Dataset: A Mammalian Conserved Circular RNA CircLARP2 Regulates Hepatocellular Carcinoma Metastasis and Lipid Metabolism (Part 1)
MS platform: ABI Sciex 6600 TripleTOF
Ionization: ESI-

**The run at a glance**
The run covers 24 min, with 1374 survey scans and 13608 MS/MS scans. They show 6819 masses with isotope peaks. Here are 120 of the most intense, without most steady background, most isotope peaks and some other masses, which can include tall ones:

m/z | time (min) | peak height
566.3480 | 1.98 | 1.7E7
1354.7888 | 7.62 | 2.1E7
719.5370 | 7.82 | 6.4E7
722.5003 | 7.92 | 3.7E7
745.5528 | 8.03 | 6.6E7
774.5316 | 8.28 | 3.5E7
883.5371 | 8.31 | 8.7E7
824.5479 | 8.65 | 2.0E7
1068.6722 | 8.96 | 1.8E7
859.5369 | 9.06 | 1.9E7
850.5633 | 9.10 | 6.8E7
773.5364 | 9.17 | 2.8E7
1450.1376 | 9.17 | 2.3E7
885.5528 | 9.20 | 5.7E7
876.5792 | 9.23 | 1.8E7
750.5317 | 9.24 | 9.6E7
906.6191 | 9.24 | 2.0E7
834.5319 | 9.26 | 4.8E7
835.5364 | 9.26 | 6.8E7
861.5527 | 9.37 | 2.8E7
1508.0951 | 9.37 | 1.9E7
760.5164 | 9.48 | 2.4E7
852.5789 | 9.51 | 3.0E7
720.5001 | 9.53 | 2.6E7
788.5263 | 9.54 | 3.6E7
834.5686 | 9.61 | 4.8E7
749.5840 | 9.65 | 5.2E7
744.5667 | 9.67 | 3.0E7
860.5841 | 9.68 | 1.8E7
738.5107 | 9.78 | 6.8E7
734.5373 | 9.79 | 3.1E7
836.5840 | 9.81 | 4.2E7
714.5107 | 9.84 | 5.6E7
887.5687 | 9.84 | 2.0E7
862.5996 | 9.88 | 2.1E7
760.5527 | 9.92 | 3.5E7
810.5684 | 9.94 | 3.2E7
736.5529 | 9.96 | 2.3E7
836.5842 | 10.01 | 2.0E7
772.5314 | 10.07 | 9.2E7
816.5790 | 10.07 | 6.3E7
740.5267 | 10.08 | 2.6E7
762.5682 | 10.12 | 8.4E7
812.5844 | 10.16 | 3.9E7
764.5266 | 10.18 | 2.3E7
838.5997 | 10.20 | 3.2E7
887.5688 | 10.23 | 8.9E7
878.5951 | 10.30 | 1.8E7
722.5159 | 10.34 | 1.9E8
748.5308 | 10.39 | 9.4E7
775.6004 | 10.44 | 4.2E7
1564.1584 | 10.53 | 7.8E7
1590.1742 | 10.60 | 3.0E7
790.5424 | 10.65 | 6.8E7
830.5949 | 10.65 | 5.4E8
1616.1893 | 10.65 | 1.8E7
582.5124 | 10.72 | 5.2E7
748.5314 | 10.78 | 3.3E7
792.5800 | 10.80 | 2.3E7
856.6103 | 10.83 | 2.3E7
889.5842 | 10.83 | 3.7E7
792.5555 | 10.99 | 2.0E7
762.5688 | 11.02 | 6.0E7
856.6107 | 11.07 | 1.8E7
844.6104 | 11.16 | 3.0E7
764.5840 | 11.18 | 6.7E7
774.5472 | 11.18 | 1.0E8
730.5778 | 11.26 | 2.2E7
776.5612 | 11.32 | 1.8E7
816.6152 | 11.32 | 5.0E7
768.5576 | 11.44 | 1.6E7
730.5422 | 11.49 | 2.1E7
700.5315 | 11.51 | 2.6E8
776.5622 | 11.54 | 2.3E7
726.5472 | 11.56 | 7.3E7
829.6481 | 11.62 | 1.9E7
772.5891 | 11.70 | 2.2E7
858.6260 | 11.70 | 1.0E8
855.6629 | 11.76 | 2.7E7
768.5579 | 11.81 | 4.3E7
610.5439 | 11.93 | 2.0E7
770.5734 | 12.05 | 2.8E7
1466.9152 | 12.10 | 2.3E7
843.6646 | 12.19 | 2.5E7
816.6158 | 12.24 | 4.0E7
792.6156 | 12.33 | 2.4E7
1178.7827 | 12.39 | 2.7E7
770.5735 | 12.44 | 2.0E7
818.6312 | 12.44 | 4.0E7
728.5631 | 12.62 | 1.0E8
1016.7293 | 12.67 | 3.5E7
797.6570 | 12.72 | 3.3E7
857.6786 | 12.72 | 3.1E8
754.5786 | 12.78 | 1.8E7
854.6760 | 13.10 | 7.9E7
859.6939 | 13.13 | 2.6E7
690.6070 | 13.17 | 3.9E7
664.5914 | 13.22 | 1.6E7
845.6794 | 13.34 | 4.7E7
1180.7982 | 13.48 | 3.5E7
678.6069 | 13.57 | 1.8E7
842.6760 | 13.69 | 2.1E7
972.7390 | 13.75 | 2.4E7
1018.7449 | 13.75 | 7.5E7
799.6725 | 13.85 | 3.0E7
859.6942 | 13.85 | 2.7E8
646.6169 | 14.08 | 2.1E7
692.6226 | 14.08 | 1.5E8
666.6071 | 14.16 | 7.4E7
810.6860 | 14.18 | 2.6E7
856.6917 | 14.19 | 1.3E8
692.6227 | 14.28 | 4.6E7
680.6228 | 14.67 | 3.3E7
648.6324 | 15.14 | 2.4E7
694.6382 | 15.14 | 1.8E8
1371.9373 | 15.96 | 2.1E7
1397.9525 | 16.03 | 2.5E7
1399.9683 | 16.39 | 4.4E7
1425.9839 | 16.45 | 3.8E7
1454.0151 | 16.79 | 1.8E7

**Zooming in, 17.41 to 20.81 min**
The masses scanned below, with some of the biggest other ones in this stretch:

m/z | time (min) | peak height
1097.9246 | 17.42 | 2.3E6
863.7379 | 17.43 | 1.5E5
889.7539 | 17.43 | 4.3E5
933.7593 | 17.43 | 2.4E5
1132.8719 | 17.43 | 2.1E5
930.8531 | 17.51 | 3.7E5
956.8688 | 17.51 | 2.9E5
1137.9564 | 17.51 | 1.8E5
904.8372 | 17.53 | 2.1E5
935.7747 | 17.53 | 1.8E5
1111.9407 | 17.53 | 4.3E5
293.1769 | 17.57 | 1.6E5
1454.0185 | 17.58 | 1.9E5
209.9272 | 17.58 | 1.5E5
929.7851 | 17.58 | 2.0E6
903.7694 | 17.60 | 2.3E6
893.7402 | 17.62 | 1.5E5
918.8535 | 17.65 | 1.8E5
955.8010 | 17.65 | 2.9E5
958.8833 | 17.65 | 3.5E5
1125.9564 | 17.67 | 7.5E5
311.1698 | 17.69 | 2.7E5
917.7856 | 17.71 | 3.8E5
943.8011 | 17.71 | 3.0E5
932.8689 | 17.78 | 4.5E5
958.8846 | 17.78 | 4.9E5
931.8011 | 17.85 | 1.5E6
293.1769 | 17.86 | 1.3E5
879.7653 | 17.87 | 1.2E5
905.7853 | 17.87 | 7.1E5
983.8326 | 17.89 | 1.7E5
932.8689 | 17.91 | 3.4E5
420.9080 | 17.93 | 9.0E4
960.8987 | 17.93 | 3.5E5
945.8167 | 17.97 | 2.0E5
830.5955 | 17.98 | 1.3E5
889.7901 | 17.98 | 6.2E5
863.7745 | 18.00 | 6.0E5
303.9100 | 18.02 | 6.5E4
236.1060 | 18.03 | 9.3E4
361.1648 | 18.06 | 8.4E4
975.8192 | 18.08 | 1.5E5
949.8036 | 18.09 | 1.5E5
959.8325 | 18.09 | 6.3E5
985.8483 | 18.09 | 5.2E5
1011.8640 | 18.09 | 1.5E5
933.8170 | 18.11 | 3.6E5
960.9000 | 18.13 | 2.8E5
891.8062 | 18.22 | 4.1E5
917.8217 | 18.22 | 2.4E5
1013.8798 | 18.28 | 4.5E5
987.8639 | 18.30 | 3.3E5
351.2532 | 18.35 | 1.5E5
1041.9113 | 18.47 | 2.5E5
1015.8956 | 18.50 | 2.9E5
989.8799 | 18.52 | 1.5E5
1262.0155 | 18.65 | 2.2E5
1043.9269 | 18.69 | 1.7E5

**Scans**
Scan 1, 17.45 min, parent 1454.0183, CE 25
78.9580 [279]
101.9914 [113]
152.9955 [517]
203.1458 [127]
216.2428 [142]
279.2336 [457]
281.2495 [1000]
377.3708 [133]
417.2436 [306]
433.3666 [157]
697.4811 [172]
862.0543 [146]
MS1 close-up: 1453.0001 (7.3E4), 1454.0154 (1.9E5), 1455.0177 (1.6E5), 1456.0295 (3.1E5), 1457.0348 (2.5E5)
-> Ion C81H147O17P2-, likely [M-H]- of C81H148O17P2; structure open. Class: Glycerophospholipids.
Fragment ions:
281.2495 C18H33O2-
279.2336 C18H31O2-
152.9955 C3H6O5P-

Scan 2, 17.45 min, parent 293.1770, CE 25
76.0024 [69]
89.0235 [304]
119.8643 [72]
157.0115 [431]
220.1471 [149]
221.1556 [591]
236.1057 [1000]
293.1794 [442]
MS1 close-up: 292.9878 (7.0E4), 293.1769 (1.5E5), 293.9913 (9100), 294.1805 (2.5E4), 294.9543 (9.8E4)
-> Ion C17H25O4-, likely [M-H]- of C17H26O4; structure open.
Fragment ions:
293.1794 precursor
236.1057 C13H16O4-•
221.1556 C14H21O2- (loss of C3H4O2)
220.1471 C14H20O2-•

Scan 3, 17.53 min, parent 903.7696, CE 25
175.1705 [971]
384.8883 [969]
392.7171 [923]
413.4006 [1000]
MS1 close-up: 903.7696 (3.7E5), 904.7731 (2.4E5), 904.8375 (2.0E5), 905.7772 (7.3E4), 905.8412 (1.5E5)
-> Composition C56H103O8-; not identified further. Class: Glycerolipids.
Fragment ions:
413.4006 C26H53O3-
175.1705 C10H23O2-

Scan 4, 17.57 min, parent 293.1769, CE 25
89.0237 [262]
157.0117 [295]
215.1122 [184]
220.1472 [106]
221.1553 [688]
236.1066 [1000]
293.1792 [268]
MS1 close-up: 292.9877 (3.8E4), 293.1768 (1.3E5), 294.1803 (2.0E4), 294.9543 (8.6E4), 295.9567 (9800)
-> Ion C17H25O4-, likely [M-H]- of C17H26O4; structure open.
Fragment ions:
293.1792 precursor
236.1066 C13H16O4-•
221.1553 C14H21O2- (loss of C3H4O2)
220.1472 C14H20O2-•
89.0237 C3H5O3-

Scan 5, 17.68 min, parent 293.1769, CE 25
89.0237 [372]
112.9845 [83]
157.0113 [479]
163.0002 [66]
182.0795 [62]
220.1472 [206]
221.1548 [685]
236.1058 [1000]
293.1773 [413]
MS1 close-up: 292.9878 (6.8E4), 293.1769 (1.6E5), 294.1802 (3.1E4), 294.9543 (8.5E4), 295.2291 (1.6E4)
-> Ion C17H25O4-, likely [M-H]- of C17H26O4; structure open.
Fragment ions:
293.1773 precursor
236.1058 C13H16O4-•
221.1548 C14H21O2- (loss of C3H4O2)
220.1472 C14H20O2-•
89.0237 C3H5O3-

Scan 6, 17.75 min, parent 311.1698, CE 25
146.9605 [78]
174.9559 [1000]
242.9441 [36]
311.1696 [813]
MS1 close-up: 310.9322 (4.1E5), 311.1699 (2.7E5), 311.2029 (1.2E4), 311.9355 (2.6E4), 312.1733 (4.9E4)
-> Best ion formula, uncertain: C17H27O3S-. This spectrum alone may not be enough to confirm it. Some main peaks are unassigned, so the spectrum may be mixed. The spectrum may be mixed.

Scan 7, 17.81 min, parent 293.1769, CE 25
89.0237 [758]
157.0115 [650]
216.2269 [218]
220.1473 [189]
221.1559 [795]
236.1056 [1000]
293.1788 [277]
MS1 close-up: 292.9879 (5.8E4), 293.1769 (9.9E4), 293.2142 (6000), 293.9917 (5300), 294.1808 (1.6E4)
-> Ion C17H25O4-, likely [M-H]- of C17H26O4; structure open.
Fragment ions:
293.1788 precursor
236.1056 C13H16O4-•
221.1559 C14H21O2- (loss of C3H4O2)
220.1473 C14H20O2-•
89.0237 C3H5O3-

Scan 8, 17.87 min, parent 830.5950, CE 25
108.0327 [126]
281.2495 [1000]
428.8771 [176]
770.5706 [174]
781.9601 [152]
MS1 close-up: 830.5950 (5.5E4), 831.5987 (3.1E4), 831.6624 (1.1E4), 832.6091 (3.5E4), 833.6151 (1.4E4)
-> Level 3: PC 18:1_18:1 | C44H84NO8P | [M+HCOO]-.
Fragment ions:
770.5706 C43H81NO8P- (loss of C2H4O2)
281.2495 C18H33O2-

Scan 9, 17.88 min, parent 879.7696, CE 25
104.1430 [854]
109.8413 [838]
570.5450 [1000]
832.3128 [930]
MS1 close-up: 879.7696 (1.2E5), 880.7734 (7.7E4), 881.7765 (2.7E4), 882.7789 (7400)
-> Best ion formula, uncertain: C54H103O8-. Some main peaks are unassigned, so the spectrum may be mixed.

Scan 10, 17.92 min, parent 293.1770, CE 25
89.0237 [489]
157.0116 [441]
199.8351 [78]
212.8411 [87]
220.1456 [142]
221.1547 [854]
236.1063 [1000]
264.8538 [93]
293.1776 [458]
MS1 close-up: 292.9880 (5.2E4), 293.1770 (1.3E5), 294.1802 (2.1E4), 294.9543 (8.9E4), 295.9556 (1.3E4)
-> Ion C17H25O4-, likely [M-H]- of C17H26O4; structure open.
Fragment ions:
293.1776 precursor
236.1063 C13H16O4-•
221.1547 C14H21O2- (loss of C3H4O2)
89.0237 C3H5O3-

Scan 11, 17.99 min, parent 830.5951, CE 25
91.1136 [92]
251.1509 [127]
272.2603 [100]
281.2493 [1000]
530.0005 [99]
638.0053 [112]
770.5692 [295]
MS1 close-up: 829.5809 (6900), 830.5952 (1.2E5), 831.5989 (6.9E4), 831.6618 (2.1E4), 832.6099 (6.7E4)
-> The fragments point to phosphatidylcholine: PC 18:1_18:1, C44H84NO8P, [M+HCOO]-. Chain lengths come from the fragments; sn-positions and double-bond positions are open.
Fragment ions:
281.2493 C18H33O2-
272.2603 C16H34NO2-
251.1509 C11H23O6-

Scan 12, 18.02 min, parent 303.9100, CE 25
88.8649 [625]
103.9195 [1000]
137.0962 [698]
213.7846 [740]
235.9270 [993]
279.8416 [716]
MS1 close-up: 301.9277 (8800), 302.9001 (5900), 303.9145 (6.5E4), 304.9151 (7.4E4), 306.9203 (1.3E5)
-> Reads as inorganic or metal-containing ion.

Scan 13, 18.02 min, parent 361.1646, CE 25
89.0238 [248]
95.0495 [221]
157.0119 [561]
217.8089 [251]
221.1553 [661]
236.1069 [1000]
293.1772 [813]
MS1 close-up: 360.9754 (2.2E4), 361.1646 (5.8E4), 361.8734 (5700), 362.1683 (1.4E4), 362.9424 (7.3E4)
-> Ion C18H26NaO6-, likely [M-H+HCOONa]- of C17H26O4; structure open. This ion alone may not settle the call.
Fragment ions:
293.1772 C17H25O4- (loss of CHNaO2)
236.1069 C13H16O4-•
221.1553 C14H21O2-
157.0119 C4H6NaO5-
89.0238 C3H5O3-

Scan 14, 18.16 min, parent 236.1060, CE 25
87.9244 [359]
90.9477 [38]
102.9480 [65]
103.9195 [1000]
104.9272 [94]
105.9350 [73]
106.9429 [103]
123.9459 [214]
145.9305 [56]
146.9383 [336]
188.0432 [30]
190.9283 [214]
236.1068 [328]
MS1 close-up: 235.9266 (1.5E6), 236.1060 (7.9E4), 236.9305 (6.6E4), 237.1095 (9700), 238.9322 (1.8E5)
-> Reads as inorganic or metal-containing ion. The spectrum may be mixed.

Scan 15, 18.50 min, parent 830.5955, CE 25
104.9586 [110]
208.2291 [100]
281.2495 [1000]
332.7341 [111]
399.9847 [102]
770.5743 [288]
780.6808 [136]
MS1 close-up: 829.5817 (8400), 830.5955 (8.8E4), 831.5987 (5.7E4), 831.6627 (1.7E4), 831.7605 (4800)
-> Level 3: PC 18:1_18:1 | C44H84NO8P | [M+HCOO]-.
Fragment ions:
770.5743 C43H81NO8P- (loss of C2H4O2)
281.2495 C18H33O2-

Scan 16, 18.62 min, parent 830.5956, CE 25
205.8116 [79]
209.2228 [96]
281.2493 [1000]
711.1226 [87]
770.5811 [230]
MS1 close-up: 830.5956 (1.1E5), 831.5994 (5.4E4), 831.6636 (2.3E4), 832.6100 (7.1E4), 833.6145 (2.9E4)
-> Probably PC 36:2, C44H84NO8P, as [M+HCOO]-.
Fragment ions:
281.2493 C18H33O2-

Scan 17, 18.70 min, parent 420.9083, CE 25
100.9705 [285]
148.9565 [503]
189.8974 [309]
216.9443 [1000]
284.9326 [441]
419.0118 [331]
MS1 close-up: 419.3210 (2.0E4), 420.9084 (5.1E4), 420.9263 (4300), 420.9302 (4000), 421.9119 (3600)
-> Reads as inorganic or metal-containing ion.

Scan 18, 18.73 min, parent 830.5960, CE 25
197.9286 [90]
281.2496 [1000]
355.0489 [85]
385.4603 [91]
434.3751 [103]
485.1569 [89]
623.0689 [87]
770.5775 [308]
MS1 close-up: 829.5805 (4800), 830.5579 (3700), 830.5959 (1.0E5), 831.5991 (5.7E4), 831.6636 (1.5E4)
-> Ion C45H85NO10P-, likely [M+HCOO]- of C44H84NO8P; structure open. This scan alone may not settle the call.
Fragment ions:
281.2496 C18H33O2-

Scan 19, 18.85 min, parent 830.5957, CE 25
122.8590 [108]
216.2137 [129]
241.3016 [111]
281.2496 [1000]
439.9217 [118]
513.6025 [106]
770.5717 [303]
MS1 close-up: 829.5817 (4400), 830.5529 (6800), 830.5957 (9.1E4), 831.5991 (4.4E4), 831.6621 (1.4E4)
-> Fragments are those of a phosphatidylcholine. Mass fits PC 18:1_18:1, C44H84NO8P, as [M+HCOO]-. Double-bond positions are not determined.
Fragment ions:
770.5717 C43H81NO8P- (loss of C2H4O2)
281.2496 C18H33O2-

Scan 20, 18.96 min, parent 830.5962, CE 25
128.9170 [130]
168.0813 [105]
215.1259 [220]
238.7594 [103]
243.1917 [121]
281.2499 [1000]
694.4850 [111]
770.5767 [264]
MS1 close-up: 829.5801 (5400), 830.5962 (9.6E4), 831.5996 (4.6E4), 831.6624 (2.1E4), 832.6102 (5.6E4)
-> The fragments point to phosphatidylcholine: PC 18:1_18:1, C44H84NO8P, [M+HCOO]-.
Fragment ions:
281.2499 C18H33O2-

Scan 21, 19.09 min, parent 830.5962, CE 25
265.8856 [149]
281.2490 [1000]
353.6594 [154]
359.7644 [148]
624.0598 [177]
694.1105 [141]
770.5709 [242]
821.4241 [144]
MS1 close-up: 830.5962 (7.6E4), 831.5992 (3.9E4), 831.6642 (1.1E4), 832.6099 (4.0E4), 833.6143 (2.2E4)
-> PC 18:1_18:1, C44H84NO8P, [M+HCOO]-; phosphatidylcholine by its class-specific fragments.
Fragment ions:
770.5709 C43H81NO8P- (loss of C2H4O2)
281.2490 C18H33O2-

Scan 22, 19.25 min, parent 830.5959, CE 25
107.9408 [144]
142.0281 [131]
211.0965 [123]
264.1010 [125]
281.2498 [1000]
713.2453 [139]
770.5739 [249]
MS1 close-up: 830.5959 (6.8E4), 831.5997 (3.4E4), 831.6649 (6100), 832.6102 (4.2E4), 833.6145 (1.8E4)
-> The fragments point to phosphatidylcholine: PC 18:1_18:1, C44H84NO8P, [M+HCOO]-.
Fragment ions:
770.5739 C43H81NO8P- (loss of C2H4O2)
281.2498 C18H33O2-
264.1010 C10H19NO5P-
142.0281 C2H9NO4P-

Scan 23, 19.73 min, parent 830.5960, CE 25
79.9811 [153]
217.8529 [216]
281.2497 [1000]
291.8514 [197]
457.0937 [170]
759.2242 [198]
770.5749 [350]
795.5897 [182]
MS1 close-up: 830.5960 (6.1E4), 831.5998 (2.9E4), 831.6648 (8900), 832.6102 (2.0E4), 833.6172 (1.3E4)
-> phosphatidylcholine; PC 18:1_18:1; C44H84NO8P; [M+HCOO]-. Double-bond positions are not determined.
Fragment ions:
770.5749 C43H81NO8P- (loss of C2H4O2)
281.2497 C18H33O2-

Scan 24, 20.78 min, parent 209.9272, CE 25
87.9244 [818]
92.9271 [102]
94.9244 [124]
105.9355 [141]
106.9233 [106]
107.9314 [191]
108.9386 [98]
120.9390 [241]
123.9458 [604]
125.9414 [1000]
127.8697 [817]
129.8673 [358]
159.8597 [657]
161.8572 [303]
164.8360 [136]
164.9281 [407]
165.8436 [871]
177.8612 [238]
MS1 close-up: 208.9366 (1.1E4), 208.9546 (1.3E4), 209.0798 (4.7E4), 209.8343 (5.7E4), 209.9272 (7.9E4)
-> Reads as inorganic or metal-containing ion.

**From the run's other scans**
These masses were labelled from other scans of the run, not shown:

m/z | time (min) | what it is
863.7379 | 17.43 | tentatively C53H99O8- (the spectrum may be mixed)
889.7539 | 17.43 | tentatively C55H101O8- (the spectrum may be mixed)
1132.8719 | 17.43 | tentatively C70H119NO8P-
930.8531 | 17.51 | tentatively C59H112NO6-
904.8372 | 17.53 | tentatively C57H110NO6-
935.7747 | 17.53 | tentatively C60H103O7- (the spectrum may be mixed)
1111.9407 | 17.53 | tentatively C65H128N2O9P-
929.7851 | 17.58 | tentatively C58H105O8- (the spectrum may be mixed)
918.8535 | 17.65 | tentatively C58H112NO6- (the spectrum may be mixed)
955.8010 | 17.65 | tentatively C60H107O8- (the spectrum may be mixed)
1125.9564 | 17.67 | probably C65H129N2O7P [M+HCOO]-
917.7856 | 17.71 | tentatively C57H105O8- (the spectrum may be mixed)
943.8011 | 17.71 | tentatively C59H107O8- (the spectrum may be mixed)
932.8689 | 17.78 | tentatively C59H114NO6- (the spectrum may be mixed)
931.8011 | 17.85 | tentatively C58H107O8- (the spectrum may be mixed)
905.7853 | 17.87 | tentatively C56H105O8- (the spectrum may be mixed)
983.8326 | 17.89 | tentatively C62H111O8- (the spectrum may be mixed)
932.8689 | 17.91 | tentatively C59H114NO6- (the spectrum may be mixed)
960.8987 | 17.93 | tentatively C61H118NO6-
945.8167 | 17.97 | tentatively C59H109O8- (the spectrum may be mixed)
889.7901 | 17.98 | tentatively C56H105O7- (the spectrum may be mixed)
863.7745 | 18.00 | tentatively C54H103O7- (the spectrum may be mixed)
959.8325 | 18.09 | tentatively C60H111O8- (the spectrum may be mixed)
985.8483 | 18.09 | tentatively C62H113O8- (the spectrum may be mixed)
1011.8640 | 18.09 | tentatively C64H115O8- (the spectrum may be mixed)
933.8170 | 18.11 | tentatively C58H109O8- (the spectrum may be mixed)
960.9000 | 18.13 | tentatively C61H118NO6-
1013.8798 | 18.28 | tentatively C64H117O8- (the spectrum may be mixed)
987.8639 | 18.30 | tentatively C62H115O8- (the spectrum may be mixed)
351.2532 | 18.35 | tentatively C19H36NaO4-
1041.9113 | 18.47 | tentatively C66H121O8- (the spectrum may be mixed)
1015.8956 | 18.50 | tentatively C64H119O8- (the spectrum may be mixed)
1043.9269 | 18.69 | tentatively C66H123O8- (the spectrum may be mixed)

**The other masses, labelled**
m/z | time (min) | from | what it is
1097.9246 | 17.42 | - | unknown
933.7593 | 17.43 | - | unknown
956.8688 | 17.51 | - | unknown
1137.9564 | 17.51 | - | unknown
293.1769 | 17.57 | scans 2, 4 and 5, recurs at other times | probably C17H26O4 [M-H]- (perhaps background, or a peak's tail)
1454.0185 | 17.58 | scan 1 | probably C81H148O17P2 [M-H]-
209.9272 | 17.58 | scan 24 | probably an inorganic or metal-containing ion
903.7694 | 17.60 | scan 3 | C56H103O8-
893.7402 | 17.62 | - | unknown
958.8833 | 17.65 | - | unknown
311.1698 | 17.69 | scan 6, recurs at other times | tentatively C17H27O3S- (the spectrum may be mixed) (perhaps background, or a peak's tail)
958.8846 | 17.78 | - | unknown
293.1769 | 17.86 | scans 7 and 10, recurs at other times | probably C17H26O4 [M-H]- (perhaps background, or a peak's tail)
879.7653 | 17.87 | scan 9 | tentatively C54H103O8- (the spectrum may be mixed)
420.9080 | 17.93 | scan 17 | probably an inorganic or metal-containing ion
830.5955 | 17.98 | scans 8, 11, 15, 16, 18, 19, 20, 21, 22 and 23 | PC 18:1_18:1, C44H84NO8P [M+HCOO]-
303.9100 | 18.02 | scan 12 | probably an inorganic or metal-containing ion
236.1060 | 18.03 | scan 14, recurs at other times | probably an inorganic or metal-containing ion (perhaps background, or a peak's tail)
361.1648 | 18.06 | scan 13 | probably C17H26O4 [M-H+HCOONa]-
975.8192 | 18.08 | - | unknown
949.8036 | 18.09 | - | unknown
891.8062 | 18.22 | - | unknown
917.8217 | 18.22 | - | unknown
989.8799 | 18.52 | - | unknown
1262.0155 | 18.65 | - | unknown